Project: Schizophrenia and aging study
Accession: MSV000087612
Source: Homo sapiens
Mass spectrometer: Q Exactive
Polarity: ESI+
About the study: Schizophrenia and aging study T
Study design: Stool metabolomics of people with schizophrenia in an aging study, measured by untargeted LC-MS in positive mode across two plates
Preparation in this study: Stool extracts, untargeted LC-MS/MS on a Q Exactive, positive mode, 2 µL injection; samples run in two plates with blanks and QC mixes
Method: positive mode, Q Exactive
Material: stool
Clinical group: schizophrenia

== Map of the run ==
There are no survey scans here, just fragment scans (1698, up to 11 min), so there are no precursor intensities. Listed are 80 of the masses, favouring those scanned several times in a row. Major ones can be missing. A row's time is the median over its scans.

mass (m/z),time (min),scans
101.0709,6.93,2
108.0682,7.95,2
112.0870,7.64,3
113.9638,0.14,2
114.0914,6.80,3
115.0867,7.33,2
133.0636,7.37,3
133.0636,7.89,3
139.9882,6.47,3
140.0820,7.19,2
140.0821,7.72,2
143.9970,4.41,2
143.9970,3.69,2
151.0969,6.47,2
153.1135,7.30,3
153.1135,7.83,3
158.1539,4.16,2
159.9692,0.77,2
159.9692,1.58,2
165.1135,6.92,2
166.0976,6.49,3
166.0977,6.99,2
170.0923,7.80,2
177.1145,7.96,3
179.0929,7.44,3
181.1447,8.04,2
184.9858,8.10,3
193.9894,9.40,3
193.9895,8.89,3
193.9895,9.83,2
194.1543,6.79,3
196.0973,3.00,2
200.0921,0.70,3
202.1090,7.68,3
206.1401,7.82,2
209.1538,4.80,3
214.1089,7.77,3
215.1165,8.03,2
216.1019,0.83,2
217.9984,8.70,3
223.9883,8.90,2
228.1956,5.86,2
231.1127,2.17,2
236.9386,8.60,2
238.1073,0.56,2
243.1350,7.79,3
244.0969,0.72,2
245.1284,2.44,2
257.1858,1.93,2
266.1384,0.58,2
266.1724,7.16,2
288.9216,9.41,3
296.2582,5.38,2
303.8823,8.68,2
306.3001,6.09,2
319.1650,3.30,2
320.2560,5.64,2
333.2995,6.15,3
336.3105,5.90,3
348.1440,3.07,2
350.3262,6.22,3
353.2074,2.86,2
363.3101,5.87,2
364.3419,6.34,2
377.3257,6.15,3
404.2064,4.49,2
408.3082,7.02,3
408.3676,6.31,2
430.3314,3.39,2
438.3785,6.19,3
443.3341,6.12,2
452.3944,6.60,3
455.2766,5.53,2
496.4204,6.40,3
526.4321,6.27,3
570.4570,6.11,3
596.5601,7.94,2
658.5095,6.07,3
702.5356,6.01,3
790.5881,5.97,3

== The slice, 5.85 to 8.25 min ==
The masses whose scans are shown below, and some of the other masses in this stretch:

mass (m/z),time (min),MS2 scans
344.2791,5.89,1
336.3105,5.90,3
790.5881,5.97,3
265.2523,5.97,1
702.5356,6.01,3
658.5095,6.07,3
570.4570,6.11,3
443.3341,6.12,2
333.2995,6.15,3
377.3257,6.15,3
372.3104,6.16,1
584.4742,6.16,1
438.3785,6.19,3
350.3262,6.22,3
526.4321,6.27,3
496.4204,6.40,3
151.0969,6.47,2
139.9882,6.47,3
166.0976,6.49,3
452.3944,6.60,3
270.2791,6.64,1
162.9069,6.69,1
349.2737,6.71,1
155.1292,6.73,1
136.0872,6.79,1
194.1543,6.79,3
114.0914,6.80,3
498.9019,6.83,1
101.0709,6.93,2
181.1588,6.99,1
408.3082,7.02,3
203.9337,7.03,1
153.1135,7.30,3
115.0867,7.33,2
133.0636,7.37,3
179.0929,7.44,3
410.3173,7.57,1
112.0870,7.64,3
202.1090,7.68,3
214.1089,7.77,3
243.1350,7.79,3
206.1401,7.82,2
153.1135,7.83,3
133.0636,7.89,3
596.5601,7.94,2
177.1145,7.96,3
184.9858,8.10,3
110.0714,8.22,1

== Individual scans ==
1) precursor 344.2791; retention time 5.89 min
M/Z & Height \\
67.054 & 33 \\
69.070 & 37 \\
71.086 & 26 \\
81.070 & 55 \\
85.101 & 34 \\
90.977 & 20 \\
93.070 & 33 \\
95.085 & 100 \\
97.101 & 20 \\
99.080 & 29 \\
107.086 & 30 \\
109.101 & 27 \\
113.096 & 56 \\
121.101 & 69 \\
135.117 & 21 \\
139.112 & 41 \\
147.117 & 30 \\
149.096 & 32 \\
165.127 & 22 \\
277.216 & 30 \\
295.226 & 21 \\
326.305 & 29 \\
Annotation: Composition C19H38NO4+; not identified further.
Fragment ions:
67.054 = C5H7+
69.070 = C5H9+
71.086 = C5H11+
81.070 = C6H9+
85.101 = C6H13+
93.070 = C7H9+
95.085 = C7H11+
97.101 = C7H13+
99.080 = C6H11O+
107.086 = C8H11+
109.101 = C8H13+
113.096 = C7H13O+
121.101 = C9H13+
135.117 = C10H15+
139.112 = C9H15O+
147.117 = C11H15+
149.096 = C10H13O+
165.127 = C11H17O+
277.216 = C18H29O2+
295.226 = C18H31O3+

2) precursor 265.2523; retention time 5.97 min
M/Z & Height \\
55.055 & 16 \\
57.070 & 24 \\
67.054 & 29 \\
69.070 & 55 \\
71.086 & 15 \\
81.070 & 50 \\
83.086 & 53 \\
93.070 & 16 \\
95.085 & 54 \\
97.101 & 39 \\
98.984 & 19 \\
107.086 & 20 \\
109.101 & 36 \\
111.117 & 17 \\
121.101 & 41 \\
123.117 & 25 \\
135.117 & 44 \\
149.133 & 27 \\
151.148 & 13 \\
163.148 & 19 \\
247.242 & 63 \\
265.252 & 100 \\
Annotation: Composition C18H33O+; not identified further. Likely class: Fatty Acyls.
Fragment ions:
55.055 = C4H7+
57.070 = C4H9+
67.054 = C5H7+
69.070 = C5H9+
71.086 = C5H11+
81.070 = C6H9+
83.086 = C6H11+
93.070 = C7H9+
95.085 = C7H11+
97.101 = C7H13+
107.086 = C8H11+
109.101 = C8H13+
111.117 = C8H15+
121.101 = C9H13+
123.117 = C9H15+
135.117 = C10H15+
149.133 = C11H17+
151.148 = C11H19+
163.148 = C12H19+
247.242 = C18H31+ (loss of H2O)
265.252 = C18H33O+ precursor

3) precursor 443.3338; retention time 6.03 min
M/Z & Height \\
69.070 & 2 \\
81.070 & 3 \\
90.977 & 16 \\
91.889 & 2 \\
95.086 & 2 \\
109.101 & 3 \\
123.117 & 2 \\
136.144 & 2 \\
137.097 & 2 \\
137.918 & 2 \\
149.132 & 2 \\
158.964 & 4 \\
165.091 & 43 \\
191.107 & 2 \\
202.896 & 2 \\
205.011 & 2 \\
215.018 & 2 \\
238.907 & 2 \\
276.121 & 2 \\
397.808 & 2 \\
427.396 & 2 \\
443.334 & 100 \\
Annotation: Ion C23H48NaO6+, likely [M+Na]+ of C23H48O6; structure open. Likely class: Organooxygen compounds. This ion alone may not settle the call.
Fragment ions:
69.070 = C5H9+
81.070 = C6H9+
95.086 = C7H11+
109.101 = C8H13+
123.117 = C9H15+
137.097 = C9H13O+
149.132 = C11H17+
165.091 = C10H13O2+
443.334 = C23H48NaO6+ precursor

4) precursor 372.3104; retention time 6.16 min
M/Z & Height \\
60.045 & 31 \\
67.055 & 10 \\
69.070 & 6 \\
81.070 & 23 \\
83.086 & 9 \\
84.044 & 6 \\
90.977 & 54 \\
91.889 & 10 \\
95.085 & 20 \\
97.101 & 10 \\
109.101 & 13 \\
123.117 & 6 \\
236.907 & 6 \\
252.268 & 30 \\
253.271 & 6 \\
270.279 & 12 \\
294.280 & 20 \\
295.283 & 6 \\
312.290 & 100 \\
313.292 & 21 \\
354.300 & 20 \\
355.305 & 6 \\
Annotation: Composition C21H42NO4+; not identified further.
Fragment ions:
60.045 = C2H6NO+
67.055 = C5H7+
69.070 = C5H9+
81.070 = C6H9+
83.086 = C6H11+
84.044 = C4H6NO+
95.085 = C7H11+
97.101 = C7H13+
109.101 = C8H13+
123.117 = C9H15+
252.268 = C17H34N+
270.279 = C17H36NO+
294.280 = C19H36NO+ (loss of C2H6O3)
312.290 = C19H38NO2+ (loss of C2H4O2)
354.300 = C21H40NO3+ (loss of H2O)

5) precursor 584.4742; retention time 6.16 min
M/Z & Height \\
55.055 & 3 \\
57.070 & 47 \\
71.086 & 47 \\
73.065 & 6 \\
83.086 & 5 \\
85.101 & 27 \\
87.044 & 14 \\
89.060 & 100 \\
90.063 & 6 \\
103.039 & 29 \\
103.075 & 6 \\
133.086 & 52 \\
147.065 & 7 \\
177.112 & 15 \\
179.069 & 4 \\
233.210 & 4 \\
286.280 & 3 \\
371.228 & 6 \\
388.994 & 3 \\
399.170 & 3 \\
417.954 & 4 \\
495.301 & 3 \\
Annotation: Ion C30H66NO9+, likely [M+NH4]+ of C30H62O9; structure open. Likely class: Organooxygen compounds.
Chance of each structure for C30H62O9 [M+NH4]+:
CCCCCCCCCCCCCCOCCOCCOCCOCCOCCOCCOCCOCCO 0.50
not listed 0.50
Fragment ions:
57.070 = C4H9+
71.086 = C5H11+
73.065 = C4H9O+
83.086 = C6H11+
85.101 = C6H13+
87.044 = C4H7O2+
89.060 = C4H9O2+
103.039 = C4H7O3+
103.075 = C5H11O2+
133.086 = C6H13O3+
147.065 = C6H11O4+
177.112 = C8H17O4+
371.228 = C16H35O9+

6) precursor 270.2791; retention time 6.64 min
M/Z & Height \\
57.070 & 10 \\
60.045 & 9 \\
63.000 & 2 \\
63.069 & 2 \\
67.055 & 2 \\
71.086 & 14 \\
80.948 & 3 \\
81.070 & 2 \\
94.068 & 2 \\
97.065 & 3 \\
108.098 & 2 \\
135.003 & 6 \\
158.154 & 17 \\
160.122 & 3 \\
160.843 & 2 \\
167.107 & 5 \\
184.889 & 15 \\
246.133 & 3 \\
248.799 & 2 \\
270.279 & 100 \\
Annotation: Ion C17H36NO+, likely [M+H]+ of C17H35NO; structure open.
Chance of each structure for C17H35NO [M+H]+:
N-octylnonanamide, CCCCCCCCNC(=O)CCCCCCCC 0.14
N,N-bis(2-ethylhexyl)formamide, CCCCC(CC)CN(C=O)CC(CC)CCCC 0.12
N,N-dioctylformamide, CCCCCCCCN(C=O)CCCCCCCC 0.04
7-methyl-N-octyloctanamide, CCCCCCCCNC(=O)CCCCCC(C)C 0.04
not listed 0.66
Fragment ions:
57.070 = C4H9+
60.045 = C2H6NO+
67.055 = C5H7+
71.086 = C5H11+
81.070 = C6H9+
97.065 = C6H9O+
158.154 = C9H20NO+
270.279 = C17H36NO+ precursor

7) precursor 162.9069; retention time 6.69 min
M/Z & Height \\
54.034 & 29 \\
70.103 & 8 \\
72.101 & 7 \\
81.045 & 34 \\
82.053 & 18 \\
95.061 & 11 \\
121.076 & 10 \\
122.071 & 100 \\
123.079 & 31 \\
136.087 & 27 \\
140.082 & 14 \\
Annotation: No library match. No confident formula.

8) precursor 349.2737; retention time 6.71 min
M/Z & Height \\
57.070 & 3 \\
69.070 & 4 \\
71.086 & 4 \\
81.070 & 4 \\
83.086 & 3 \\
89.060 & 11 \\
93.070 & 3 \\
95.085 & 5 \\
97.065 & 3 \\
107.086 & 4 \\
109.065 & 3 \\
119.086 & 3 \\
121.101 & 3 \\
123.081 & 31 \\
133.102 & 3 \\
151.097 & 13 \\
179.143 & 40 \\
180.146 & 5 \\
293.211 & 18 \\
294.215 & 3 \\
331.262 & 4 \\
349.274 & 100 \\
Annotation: Composition C22H37O3+; not identified further.
Fragment ions:
57.070 = C4H9+
69.070 = C5H9+
71.086 = C5H11+
81.070 = C6H9+
83.086 = C6H11+
93.070 = C7H9+
95.085 = C7H11+
97.065 = C6H9O+
107.086 = C8H11+
109.065 = C7H9O+
119.086 = C9H11+
121.101 = C9H13+
123.081 = C8H11O+
133.102 = C10H13+
179.143 = C12H19O+
293.211 = C18H29O3+ (loss of C4H8)
331.262 = C22H35O2+ (loss of H2O)
349.274 = C22H37O3+ precursor

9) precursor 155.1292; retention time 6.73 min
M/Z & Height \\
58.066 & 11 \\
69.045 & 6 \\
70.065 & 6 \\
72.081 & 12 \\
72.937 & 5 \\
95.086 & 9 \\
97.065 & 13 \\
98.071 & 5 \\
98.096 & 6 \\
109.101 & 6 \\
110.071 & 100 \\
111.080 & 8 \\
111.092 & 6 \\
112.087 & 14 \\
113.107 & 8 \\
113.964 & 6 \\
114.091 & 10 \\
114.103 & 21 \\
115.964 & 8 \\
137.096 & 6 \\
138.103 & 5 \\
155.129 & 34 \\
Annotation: Composition C7H15N4+; not identified further.
Fragment ions:
58.066 = C3H8N+ (loss of C4H7N3)
69.045 = C3H5N2+ (loss of C4H10N2)
70.065 = C4H8N+ (loss of C3H7N3)
72.081 = C4H10N+ (loss of C3H5N3)
98.096 = C6H12N+ (loss of CH3N3)
110.071 = C5H8N3+ (loss of C2H7N)
111.092 = C6H11N2+ (loss of CH4N2)
112.087 = C5H10N3+ (loss of C2H5N)
113.107 = C6H13N2+ (loss of CH2N2)
114.103 = C5H12N3+ (loss of C2H3N)
138.103 = C7H12N3+ (loss of NH3)
155.129 = C7H15N4+ precursor

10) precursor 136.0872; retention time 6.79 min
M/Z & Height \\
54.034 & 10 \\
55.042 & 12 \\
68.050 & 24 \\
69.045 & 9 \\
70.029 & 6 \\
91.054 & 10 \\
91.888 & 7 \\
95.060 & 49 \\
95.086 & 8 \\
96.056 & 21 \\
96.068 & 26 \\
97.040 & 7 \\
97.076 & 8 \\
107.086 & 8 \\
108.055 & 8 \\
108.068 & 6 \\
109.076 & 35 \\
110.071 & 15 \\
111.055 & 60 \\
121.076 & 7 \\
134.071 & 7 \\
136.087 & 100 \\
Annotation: Best ion formula, uncertain: C7H10N3+.
Fragment ions:
54.034 = C3H4N+ (loss of C4H6N2)
68.050 = C4H6N+ (loss of C3H4N2)
69.045 = C3H5N2+ (loss of C4H5N)
95.060 = C5H7N2+ (loss of C2H3N)
96.056 = C4H6N3+ (loss of C3H4)
97.076 = C5H9N2+ (loss of C2HN)
108.055 = C5H6N3+ (loss of C2H4)
109.076 = C6H9N2+ (loss of HCN)
110.071 = C5H8N3+ (loss of C2H2)
136.087 = C7H10N3+ precursor

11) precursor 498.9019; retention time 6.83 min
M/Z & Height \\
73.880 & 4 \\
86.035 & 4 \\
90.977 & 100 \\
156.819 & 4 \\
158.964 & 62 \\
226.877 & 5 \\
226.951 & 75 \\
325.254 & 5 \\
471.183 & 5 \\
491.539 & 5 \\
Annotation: Likely salt cluster ion.

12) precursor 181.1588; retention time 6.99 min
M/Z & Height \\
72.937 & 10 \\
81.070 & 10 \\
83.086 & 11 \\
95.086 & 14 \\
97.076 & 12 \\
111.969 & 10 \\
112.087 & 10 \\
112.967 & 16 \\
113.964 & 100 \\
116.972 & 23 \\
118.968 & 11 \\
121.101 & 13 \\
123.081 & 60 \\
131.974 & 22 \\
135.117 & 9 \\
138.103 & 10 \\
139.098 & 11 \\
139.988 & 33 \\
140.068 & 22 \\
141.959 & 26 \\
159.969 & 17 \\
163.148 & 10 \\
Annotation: Best ion formula, uncertain: C12H21O+. Much of the strong signal is not assigned to this ion.

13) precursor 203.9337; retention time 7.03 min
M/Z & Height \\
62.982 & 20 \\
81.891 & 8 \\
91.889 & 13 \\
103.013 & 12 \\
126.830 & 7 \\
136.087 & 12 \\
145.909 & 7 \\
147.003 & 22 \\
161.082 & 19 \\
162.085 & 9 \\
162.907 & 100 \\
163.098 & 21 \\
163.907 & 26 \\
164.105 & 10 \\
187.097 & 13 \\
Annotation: Likely inorganic or metal-containing ion.

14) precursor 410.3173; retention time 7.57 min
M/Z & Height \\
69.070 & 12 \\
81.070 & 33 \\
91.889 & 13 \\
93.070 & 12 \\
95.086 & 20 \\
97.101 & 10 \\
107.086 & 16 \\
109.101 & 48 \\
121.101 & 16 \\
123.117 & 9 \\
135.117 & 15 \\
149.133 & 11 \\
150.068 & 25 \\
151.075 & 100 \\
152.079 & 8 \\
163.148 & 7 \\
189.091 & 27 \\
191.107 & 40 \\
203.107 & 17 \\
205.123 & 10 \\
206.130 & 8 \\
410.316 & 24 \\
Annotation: Precursor ion composition C28H42O2+; no structure assigned.
Fragment ions:
69.070 = C5H9+
81.070 = C6H9+
93.070 = C7H9+
95.086 = C7H11+
97.101 = C7H13+
107.086 = C8H11+
109.101 = C8H13+
121.101 = C9H13+
123.117 = C9H15+
135.117 = C10H15+
149.133 = C11H17+
150.068 = C9H10O2+•
151.075 = C9H11O2+
163.148 = C12H19+
189.091 = C12H13O2+
191.107 = C12H15O2+
203.107 = C13H15O2+
205.123 = C13H17O2+
410.316 = C28H42O2+ precursor

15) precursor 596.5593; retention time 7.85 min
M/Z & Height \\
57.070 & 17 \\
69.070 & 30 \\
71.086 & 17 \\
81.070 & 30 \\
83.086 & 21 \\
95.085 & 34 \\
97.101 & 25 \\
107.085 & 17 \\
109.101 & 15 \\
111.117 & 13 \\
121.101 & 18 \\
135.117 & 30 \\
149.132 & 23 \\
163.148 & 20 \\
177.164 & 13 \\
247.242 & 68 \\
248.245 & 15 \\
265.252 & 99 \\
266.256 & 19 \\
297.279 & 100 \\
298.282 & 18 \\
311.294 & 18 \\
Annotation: Ion C37H74NO4+, likely [M+NH4]+ of C37H70O4; structure open. Likely class: Fatty Acyls.
Fragment ions:
57.070 = C4H9+
69.070 = C5H9+
71.086 = C5H11+
81.070 = C6H9+
83.086 = C6H11+
95.085 = C7H11+
97.101 = C7H13+
107.085 = C8H11+
109.101 = C8H13+
111.117 = C8H15+
121.101 = C9H13+
135.117 = C10H15+
149.132 = C11H17+
163.148 = C12H19+
177.164 = C13H21+
247.242 = C18H31+
265.252 = C18H33O+
297.279 = C19H37O2+
311.294 = C20H39O2+

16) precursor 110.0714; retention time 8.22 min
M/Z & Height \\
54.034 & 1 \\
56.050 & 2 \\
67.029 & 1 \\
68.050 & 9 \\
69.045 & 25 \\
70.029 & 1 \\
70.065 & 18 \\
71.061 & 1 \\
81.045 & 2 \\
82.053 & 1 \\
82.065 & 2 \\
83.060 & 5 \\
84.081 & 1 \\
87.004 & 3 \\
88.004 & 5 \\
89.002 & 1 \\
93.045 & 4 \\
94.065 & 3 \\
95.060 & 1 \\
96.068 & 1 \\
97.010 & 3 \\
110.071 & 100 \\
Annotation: Composition C5H8N3+; not identified further.
Fragment ions:
56.050 = C3H6N+ (loss of C2H2N2)
68.050 = C4H6N+ (loss of CH2N2)
69.045 = C3H5N2+ (loss of C2H3N)
70.065 = C4H8N+ (loss of CN2)
71.061 = C3H7N2+ (loss of C2HN)
81.045 = C4H5N2+ (loss of CH3N)
83.060 = C4H7N2+ (loss of HCN)
93.045 = C5H5N2+ (loss of NH3)
110.071 = C5H8N3+ precursor

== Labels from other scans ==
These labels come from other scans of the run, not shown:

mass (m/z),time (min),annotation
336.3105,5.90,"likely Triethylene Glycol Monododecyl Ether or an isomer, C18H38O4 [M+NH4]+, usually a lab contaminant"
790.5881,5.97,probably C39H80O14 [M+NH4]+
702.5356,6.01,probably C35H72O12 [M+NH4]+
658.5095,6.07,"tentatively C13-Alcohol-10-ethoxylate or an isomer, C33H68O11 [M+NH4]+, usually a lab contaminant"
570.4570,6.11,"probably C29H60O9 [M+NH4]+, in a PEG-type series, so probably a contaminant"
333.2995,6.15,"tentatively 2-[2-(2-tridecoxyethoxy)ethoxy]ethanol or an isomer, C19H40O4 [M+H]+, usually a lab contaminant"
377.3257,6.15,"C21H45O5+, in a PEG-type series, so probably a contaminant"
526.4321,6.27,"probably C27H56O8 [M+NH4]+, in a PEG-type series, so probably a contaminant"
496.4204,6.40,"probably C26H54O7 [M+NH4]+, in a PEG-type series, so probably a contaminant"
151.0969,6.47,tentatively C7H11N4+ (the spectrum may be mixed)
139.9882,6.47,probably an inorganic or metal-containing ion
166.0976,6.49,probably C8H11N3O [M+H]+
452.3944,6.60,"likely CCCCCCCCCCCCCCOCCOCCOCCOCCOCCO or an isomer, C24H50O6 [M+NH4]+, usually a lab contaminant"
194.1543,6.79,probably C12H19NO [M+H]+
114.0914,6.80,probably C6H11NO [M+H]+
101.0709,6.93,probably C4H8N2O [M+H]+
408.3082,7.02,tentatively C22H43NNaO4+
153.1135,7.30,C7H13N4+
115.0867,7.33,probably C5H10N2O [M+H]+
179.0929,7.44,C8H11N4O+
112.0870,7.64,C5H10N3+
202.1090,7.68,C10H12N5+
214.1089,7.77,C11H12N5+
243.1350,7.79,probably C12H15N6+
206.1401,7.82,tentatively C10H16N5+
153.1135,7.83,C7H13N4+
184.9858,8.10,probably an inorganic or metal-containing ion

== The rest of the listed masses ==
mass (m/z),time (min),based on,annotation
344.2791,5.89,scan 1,C19H38NO4+
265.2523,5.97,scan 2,C18H33O+
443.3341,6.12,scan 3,probably C23H48O6 [M+Na]+
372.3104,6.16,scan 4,C21H42NO4+
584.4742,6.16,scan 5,"probably C30H62O9 [M+NH4]+, in a PEG-type series, so probably a contaminant"
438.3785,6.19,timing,probably [M+NH4]+ of the molecule that gives 443.3341 (C23H48O6)
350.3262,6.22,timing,"probably [M+NH4]+ of the molecule that gives 333.2995 (tentatively 2-[2-(2-tridecoxyethoxy)ethoxy]ethanol or an isomer), usually a lab contaminant"
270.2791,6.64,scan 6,probably C17H35NO [M+H]+
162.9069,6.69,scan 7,no label
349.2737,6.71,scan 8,C22H37O3+
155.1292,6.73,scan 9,C7H15N4+
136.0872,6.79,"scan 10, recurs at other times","tentatively C7H10N3+ (perhaps background, or a peak's tail)"
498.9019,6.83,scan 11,probably a salt cluster ion
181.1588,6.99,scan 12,tentatively C12H21O+ (the spectrum may be mixed)
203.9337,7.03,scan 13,probably an inorganic or metal-containing ion
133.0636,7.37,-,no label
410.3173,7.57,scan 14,C28H42O2+
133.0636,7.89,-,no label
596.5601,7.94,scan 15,probably C37H70O4 [M+NH4]+
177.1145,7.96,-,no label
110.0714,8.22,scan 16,C5H8N3+

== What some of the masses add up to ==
- At 6.12 min, 2 masses probably come from one molecule, C23H48O6: 443.3341 [M+Na]+ and 438.3785 [M+NH4]+.
- At 6.15 min, 2 masses probably come from one molecule, tentatively 2-[2-(2-tridecoxyethoxy)ethoxy]ethanol or an isomer (C19H40O4), usually a lab contaminant: 333.2995 [M+H]+ and 350.3262 [M+NH4]+.